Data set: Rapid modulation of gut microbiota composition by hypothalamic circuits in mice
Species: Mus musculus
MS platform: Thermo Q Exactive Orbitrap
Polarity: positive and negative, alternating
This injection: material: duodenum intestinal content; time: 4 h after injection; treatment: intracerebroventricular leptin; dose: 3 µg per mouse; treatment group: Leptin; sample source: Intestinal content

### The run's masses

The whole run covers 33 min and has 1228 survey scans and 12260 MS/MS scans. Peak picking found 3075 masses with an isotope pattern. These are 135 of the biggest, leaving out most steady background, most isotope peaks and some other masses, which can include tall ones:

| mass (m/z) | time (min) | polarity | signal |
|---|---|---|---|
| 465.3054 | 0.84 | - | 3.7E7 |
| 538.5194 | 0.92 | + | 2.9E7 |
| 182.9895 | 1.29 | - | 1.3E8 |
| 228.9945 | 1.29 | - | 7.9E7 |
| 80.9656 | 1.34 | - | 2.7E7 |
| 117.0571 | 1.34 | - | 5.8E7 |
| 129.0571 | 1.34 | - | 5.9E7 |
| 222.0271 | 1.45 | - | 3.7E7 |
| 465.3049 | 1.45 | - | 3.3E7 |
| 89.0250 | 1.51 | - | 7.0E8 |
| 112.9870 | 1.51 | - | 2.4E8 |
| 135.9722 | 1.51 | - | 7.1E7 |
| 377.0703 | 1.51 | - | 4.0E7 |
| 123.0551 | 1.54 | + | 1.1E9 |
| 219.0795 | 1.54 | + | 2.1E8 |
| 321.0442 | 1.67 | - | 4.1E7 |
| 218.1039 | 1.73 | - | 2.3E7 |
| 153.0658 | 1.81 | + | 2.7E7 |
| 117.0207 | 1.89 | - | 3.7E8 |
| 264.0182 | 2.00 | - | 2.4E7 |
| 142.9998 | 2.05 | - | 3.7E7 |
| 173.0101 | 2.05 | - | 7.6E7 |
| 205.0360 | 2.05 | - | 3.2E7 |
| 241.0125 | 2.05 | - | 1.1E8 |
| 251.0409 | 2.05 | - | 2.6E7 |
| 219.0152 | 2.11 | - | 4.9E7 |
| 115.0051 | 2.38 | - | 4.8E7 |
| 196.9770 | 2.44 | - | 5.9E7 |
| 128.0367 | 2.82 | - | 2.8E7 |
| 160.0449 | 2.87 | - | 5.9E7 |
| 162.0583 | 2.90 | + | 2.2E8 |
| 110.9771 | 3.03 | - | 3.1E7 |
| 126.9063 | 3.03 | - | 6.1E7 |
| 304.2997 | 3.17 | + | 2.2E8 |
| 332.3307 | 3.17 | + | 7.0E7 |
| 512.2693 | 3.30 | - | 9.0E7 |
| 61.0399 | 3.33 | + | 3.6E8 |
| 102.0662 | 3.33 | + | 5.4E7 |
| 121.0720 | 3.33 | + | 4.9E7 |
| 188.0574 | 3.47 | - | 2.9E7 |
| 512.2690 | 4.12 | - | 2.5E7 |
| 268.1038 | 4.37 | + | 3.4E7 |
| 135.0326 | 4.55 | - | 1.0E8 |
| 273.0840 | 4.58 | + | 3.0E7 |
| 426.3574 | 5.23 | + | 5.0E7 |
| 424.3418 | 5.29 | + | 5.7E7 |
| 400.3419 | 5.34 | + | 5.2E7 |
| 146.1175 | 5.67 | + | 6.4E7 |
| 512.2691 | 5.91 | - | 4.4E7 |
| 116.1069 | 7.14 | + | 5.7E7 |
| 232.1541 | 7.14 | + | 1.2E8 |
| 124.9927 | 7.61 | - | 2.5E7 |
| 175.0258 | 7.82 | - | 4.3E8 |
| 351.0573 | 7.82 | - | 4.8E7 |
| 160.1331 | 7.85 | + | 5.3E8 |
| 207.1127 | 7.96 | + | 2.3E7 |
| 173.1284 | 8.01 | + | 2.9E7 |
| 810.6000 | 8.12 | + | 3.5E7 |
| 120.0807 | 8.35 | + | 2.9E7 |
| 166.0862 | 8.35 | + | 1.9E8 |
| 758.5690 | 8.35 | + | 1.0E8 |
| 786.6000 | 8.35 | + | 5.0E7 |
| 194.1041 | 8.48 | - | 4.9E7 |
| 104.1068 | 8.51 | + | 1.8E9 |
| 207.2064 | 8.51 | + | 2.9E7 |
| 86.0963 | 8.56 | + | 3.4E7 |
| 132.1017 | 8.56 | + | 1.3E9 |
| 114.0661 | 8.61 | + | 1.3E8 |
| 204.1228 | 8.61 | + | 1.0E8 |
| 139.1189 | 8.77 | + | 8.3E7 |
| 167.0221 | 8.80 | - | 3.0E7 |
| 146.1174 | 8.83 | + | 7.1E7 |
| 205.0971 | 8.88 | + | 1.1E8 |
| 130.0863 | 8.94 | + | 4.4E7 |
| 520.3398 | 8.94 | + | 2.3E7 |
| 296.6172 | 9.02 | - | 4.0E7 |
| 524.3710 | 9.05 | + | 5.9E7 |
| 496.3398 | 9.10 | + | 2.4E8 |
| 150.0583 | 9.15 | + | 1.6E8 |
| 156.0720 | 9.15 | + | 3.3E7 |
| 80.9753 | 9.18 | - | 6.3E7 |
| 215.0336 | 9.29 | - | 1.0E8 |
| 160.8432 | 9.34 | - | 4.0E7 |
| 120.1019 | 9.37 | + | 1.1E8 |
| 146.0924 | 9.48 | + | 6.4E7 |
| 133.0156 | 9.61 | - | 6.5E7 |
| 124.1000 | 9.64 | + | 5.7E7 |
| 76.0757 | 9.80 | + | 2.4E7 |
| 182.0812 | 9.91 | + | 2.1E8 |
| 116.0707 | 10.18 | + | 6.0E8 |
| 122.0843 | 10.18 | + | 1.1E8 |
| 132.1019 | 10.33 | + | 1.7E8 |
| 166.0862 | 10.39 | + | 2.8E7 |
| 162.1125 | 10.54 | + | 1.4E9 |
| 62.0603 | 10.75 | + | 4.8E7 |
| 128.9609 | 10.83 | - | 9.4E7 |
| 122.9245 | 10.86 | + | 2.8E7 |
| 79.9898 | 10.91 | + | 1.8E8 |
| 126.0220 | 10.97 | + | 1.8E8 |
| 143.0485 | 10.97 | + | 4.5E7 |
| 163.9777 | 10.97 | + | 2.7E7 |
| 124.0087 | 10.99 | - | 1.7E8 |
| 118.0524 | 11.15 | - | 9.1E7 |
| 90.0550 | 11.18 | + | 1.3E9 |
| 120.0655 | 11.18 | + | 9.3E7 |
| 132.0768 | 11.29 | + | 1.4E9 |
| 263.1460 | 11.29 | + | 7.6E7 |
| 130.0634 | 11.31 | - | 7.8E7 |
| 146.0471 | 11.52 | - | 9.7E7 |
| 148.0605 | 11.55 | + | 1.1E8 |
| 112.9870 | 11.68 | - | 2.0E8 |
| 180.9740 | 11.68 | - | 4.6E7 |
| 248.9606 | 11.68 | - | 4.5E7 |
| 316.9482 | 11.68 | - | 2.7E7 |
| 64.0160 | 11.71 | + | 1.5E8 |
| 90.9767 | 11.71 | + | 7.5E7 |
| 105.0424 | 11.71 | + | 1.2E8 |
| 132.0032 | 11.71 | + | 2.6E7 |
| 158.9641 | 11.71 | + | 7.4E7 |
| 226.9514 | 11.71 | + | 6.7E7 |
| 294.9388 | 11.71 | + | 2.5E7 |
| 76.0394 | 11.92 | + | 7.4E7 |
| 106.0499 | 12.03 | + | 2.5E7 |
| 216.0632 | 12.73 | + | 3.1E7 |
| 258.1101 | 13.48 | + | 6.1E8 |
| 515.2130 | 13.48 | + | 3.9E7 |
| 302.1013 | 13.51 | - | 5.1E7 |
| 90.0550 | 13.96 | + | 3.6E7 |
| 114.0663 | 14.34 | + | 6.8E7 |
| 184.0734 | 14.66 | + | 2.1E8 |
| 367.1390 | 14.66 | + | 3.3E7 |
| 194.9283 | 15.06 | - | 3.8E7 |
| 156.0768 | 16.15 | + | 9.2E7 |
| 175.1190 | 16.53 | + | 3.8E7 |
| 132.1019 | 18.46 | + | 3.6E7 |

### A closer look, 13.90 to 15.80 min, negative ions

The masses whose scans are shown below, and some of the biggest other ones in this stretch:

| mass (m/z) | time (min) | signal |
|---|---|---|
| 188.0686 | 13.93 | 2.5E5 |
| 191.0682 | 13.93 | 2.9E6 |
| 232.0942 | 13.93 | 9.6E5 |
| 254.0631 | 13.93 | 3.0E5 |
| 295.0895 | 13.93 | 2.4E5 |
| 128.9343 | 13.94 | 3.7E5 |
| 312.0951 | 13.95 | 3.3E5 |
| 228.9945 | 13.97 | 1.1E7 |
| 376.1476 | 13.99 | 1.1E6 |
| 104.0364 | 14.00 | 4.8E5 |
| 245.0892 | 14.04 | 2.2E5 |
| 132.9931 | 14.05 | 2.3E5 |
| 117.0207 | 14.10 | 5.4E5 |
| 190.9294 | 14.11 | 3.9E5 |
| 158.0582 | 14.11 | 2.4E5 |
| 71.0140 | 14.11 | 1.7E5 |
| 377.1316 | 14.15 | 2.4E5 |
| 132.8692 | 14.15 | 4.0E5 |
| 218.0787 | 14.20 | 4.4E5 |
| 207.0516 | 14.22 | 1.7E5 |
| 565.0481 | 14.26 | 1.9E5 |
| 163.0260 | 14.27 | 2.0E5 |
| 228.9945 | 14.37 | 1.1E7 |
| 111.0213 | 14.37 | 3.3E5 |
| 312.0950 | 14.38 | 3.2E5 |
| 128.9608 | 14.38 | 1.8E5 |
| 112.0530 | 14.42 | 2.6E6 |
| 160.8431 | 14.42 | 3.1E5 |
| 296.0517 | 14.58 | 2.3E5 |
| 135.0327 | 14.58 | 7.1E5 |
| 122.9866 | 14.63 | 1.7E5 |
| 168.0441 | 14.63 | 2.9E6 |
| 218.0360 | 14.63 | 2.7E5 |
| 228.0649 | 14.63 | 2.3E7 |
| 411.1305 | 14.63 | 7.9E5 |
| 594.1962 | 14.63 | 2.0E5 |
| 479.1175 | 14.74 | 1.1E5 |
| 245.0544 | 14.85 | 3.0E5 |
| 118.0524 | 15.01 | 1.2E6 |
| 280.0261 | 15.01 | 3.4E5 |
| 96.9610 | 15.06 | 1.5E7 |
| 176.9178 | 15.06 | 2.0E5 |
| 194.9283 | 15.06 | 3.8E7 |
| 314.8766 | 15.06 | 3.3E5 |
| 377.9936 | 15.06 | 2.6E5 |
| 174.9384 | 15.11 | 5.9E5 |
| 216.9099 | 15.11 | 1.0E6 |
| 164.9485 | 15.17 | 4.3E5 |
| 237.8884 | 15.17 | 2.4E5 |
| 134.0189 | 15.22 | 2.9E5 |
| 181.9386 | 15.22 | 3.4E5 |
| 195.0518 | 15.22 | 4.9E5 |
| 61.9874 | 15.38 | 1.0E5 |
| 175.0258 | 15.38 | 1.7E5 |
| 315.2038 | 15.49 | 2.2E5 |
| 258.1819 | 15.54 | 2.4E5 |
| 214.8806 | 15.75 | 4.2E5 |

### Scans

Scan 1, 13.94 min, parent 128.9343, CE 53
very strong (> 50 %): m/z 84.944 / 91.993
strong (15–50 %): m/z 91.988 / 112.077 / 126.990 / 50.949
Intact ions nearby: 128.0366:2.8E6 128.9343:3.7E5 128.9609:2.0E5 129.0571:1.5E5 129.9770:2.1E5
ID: Losses from the precursor: CO2 to 84.944. No confident formula. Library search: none. The spectrum may be mixed.

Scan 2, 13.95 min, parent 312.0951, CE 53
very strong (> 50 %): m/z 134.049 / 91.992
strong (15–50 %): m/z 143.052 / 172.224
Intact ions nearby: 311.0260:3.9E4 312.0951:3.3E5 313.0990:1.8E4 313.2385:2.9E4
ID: [M+HCOO]- of C10H13N5O4; a weak lead is Adenosine, Nc1ncnc2c1ncn2C1OC(CO)C(O)C1O or something close to it.

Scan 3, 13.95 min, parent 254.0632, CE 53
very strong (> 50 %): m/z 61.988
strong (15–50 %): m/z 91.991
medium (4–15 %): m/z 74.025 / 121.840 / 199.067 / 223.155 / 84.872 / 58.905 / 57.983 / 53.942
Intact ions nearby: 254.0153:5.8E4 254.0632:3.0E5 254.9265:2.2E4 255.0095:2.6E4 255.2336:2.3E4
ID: Low-mass fragments fit 74.025 C2H4NO2-. Formula candidates: C6H12N3O8- 0.24. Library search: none.

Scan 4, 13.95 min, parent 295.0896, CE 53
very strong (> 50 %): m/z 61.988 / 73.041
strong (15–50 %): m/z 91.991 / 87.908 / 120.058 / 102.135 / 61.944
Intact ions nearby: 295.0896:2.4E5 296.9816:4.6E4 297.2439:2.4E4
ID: Low-mass fragments fit 73.041 C2H5N2O-. Formula candidates: C14H13F2N2O3- 0.29. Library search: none.

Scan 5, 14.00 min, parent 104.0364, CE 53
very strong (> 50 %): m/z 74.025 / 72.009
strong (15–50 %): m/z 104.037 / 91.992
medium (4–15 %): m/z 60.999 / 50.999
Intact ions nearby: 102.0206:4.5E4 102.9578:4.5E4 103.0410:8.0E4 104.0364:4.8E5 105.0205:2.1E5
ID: Losses from the precursor: CH2O to 74.025, CH4O to 72.009. Low-mass fragments fit 74.025 C2H4NO2-, 72.009 C2H2NO2-. Commonly read as 74.025 (glycinate), though other structures fit. No confident formula. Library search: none.

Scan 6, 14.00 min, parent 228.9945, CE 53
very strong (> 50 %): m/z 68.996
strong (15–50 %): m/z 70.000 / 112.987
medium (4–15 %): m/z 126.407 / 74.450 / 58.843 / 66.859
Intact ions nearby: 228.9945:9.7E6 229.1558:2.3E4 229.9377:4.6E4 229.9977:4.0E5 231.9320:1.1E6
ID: The ion is C4H3F6O4-. Confidence 0.97. Class: Organooxygen compounds. A better scan would help confirm this.
Annotated peaks:
68.996 = CF3- (C3H3F3O4 lost)

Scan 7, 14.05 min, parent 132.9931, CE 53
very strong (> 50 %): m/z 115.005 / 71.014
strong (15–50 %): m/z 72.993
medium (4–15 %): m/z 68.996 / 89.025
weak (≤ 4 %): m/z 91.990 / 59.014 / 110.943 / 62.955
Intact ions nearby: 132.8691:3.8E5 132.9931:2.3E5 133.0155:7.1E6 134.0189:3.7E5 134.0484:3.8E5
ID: Low-mass fragments fit 71.014 C3H3O2-. No confident formula. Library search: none. The spectrum may be mixed.

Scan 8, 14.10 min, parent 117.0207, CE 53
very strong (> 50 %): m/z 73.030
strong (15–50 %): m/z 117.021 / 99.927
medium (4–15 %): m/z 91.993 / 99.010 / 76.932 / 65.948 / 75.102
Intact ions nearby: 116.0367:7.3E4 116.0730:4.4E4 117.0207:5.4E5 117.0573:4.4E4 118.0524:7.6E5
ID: Tentative composition C5HN4-. This ion alone may not settle the call.

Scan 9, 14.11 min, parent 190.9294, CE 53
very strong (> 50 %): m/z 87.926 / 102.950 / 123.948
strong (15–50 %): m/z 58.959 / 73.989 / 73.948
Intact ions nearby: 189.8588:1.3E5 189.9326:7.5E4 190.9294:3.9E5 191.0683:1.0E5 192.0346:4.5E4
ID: Reads as inorganic or metal-containing ion. Confidence 0.80.

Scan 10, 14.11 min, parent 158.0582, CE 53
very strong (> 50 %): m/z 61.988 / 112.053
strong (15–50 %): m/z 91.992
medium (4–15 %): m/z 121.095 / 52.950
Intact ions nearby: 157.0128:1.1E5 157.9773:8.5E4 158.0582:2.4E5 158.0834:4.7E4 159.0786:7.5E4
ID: Tentative composition C3H13NO4P-.

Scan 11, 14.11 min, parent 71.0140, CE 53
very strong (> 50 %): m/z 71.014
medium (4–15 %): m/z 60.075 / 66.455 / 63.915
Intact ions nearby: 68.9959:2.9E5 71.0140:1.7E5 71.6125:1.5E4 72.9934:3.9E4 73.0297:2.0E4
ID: Tentative composition C3H3O2-. A better scan would help confirm this.

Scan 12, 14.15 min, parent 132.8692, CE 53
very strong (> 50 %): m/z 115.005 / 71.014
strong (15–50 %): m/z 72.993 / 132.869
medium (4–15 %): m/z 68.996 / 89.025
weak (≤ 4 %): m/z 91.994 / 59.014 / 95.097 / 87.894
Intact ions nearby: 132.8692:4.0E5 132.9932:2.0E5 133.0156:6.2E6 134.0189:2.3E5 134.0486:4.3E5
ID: No confident formula. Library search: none. The spectrum may be mixed.

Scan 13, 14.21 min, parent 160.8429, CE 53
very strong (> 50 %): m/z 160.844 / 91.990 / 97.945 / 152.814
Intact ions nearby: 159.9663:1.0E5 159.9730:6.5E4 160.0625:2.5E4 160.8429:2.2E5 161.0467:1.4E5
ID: Reads as inorganic or metal-containing ion. A better scan would help confirm this. Confidence 0.77.

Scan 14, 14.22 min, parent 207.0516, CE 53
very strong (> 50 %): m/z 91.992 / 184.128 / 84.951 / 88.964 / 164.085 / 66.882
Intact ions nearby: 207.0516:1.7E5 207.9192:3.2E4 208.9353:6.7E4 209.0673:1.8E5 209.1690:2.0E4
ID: Tentative composition C7H11O7-. A better scan would help confirm this. Some main peaks are unassigned, so the spectrum may be mixed.

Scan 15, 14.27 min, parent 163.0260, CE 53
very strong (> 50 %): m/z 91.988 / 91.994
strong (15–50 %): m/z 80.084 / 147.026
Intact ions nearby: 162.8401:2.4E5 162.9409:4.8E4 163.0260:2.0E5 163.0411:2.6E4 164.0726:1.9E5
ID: Tentative composition C6H3N4O2-. A better scan would help confirm this. Some main peaks are unassigned, so the spectrum may be mixed. The spectrum may be mixed.

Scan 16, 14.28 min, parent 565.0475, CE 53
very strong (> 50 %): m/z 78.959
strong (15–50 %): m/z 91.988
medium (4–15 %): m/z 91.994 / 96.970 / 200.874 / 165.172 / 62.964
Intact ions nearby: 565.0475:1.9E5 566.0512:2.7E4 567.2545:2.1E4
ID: [M-H]- of C15H24N2O17P2; a weak lead is Uridine diphosphate glucose, O=c1nc(O)ccn1C1OC(COP(=O)(O)OP(=O)(O)OC2OC(CO)C(O)C(O)C2O)C(O)C1O or something close to it. Confidence 0.58. Class: Pyrimidine nucleotides.
Annotated peaks:
78.959 = O3P-
96.970 = H2O4P-

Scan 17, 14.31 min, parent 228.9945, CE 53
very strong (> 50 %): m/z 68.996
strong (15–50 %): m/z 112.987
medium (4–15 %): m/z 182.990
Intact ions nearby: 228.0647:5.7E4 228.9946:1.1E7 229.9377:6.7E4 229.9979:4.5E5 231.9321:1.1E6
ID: Tentative composition C4H3F6O4-. Confidence 0.84.
Annotated peaks:
68.996 = CF3- (C3H3F3O4 lost)
182.990 = C3HF6O2- (CH2O2 lost)

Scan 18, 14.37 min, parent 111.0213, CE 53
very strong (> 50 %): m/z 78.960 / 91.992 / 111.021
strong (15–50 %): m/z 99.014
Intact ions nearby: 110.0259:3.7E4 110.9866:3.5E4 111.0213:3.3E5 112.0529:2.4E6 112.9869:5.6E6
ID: Reads as inorganic or metal-containing ion. A better scan would help confirm this. Confidence 0.78.

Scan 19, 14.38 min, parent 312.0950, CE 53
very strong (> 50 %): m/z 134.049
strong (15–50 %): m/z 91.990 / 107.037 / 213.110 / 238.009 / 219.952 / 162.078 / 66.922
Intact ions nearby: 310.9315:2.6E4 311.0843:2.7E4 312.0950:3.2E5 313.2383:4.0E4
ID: [M+HCOO]- of C10H13N5O4; best candidate, uncertain: Adenosine, Nc1ncnc2c1ncn2C1OC(CO)C(O)C1O. Confidence 0.64.
Ranked candidates for C10H13N5O4 [M+HCOO]-:
Adenosine, Nc1ncnc2c1ncn2C1OC(CO)C(O)C1O 0.64
none of these 0.36
Annotated peaks:
134.049 = C7H6N2O-•

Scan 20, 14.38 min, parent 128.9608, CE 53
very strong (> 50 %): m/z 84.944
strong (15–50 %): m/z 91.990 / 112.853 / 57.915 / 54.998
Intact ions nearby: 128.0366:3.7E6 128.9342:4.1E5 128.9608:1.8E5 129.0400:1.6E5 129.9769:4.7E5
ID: Reads as inorganic or metal-containing ion. A better scan would help confirm this. Confidence 0.78. The spectrum may be mixed.

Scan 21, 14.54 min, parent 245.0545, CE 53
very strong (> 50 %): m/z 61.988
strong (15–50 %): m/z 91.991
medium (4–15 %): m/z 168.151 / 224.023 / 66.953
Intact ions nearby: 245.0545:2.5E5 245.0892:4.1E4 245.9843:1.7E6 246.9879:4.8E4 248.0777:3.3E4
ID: Formula candidates: C5H14N2O7P- 0.54. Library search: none.

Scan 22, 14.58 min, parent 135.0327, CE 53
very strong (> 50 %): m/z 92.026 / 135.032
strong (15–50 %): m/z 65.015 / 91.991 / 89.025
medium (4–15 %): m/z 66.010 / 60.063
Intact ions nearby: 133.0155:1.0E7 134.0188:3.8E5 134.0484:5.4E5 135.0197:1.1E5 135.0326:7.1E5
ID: Losses from the precursor: HNCO to 92.026. No confident formula. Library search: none.

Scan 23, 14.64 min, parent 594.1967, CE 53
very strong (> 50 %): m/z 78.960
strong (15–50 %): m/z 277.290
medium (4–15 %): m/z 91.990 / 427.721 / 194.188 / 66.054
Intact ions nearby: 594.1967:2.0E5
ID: Formula candidates: C24H37NO14P- 0.08. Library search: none.

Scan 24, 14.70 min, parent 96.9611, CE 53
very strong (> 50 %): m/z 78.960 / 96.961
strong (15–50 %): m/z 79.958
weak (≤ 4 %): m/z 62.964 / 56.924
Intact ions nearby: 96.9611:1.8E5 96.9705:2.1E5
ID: Reads as inorganic or metal-containing ion. Confidence 0.65. The spectrum may be mixed.

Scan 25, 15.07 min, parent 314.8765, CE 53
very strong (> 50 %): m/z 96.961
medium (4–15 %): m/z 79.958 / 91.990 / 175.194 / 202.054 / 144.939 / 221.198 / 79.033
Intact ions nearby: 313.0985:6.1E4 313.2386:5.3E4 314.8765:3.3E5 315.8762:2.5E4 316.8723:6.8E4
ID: Reads as inorganic or metal-containing ion. Confidence 0.80.

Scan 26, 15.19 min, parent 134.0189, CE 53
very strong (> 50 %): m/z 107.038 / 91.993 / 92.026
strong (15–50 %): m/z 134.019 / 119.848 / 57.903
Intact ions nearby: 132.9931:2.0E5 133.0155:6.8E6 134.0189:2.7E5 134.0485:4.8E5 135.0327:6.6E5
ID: Tentative composition C5HN4O-. The selected precursor is its M+1 isotope peak. The spectrum may be mixed.

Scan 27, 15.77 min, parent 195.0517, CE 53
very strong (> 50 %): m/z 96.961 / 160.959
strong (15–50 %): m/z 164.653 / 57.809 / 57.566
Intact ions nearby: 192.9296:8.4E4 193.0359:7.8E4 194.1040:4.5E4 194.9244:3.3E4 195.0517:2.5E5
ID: Tentative composition C6H11O7-. A better scan would help confirm this. Some main peaks are unassigned, so the spectrum may be mixed.

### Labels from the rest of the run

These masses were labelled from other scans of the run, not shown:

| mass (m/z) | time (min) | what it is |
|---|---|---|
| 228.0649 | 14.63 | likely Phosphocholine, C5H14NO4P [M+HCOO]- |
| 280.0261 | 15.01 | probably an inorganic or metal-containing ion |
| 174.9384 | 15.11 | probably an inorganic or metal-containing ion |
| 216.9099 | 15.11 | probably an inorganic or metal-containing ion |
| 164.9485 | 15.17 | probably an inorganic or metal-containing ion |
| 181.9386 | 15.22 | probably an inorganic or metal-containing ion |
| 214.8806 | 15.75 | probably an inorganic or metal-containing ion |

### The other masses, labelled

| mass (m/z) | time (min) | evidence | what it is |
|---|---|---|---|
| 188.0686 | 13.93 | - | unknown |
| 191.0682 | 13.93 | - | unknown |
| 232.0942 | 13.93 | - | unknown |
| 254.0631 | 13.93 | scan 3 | unknown |
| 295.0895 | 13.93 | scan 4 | unknown |
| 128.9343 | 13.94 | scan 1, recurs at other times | unknown (perhaps background, or a peak's tail) |
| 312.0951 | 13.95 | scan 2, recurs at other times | tentatively Adenosine or an isomer, C10H13N5O4 [M+HCOO]- (perhaps background, or a peak's tail) |
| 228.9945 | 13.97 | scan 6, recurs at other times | probably C4H3F6O4- (perhaps background, or a peak's tail) |
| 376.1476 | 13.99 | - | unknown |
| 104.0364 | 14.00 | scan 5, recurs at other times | unknown (perhaps background, or a peak's tail) |
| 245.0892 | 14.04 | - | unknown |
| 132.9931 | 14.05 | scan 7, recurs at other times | unknown (perhaps background, or a peak's tail) |
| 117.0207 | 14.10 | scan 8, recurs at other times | tentatively C5HN4- (perhaps background, or a peak's tail) |
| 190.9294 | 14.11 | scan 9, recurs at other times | probably an inorganic or metal-containing ion (perhaps background, or a peak's tail) |
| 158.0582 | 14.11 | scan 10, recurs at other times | tentatively C3H13NO4P- (perhaps background, or a peak's tail) |
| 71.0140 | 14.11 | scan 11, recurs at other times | tentatively C3H3O2- (perhaps background, or a peak's tail) |
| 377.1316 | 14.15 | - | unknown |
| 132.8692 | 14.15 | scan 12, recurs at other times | unknown (perhaps background, or a peak's tail) |
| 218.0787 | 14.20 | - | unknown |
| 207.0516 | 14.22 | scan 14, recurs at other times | tentatively C7H11O7- (the spectrum may be mixed) (perhaps background, or a peak's tail) |
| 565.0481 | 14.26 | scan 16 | tentatively Uridine diphosphate glucose or an isomer, C15H24N2O17P2 [M-H]- |
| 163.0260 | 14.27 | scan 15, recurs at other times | tentatively C6H3N4O2- (the spectrum may be mixed) (perhaps background, or a peak's tail) |
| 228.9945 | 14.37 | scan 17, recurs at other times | tentatively C4H3F6O4- (perhaps background, or a peak's tail) |
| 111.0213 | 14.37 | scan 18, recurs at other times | probably an inorganic or metal-containing ion (perhaps background, or a peak's tail) |
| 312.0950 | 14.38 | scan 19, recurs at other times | tentatively Adenosine, C10H13N5O4 [M+HCOO]- (perhaps background, or a peak's tail) |
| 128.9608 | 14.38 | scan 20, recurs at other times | probably an inorganic or metal-containing ion (perhaps background, or a peak's tail) |
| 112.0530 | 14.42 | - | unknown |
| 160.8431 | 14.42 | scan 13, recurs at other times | probably an inorganic or metal-containing ion (perhaps background, or a peak's tail) |
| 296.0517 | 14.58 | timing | probably [M+HCOO+HCOONa]- of the molecule that gives 228.0649 (likely Phosphocholine) |
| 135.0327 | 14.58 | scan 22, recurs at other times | unknown (perhaps background, or a peak's tail) |
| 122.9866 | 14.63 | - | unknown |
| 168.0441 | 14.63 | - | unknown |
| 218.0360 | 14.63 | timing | probably [M+Cl]- of the molecule that gives 228.0649 (likely Phosphocholine) |
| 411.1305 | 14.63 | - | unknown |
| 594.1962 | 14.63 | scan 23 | unknown |
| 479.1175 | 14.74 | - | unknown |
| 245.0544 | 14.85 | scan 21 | unknown |
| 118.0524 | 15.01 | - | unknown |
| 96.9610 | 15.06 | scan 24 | probably an inorganic or metal-containing ion |
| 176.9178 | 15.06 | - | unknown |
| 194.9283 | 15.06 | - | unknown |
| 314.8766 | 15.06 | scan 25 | probably an inorganic or metal-containing ion |
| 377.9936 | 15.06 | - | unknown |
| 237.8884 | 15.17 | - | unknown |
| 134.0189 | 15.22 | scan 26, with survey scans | probably an isotope peak of 133.0155 |
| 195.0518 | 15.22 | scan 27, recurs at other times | tentatively C6H11O7- (the spectrum may be mixed) (perhaps background, or a peak's tail) |
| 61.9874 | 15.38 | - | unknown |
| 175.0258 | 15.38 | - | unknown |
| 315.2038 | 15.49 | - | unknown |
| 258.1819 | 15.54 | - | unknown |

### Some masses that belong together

- At 14.63 min, 3 masses probably come from one molecule, likely Phosphocholine (C5H14NO4P): 228.0649 [M+HCOO]-, 218.0360 [M+Cl]- and 296.0517 [M+HCOO+HCOONa]-.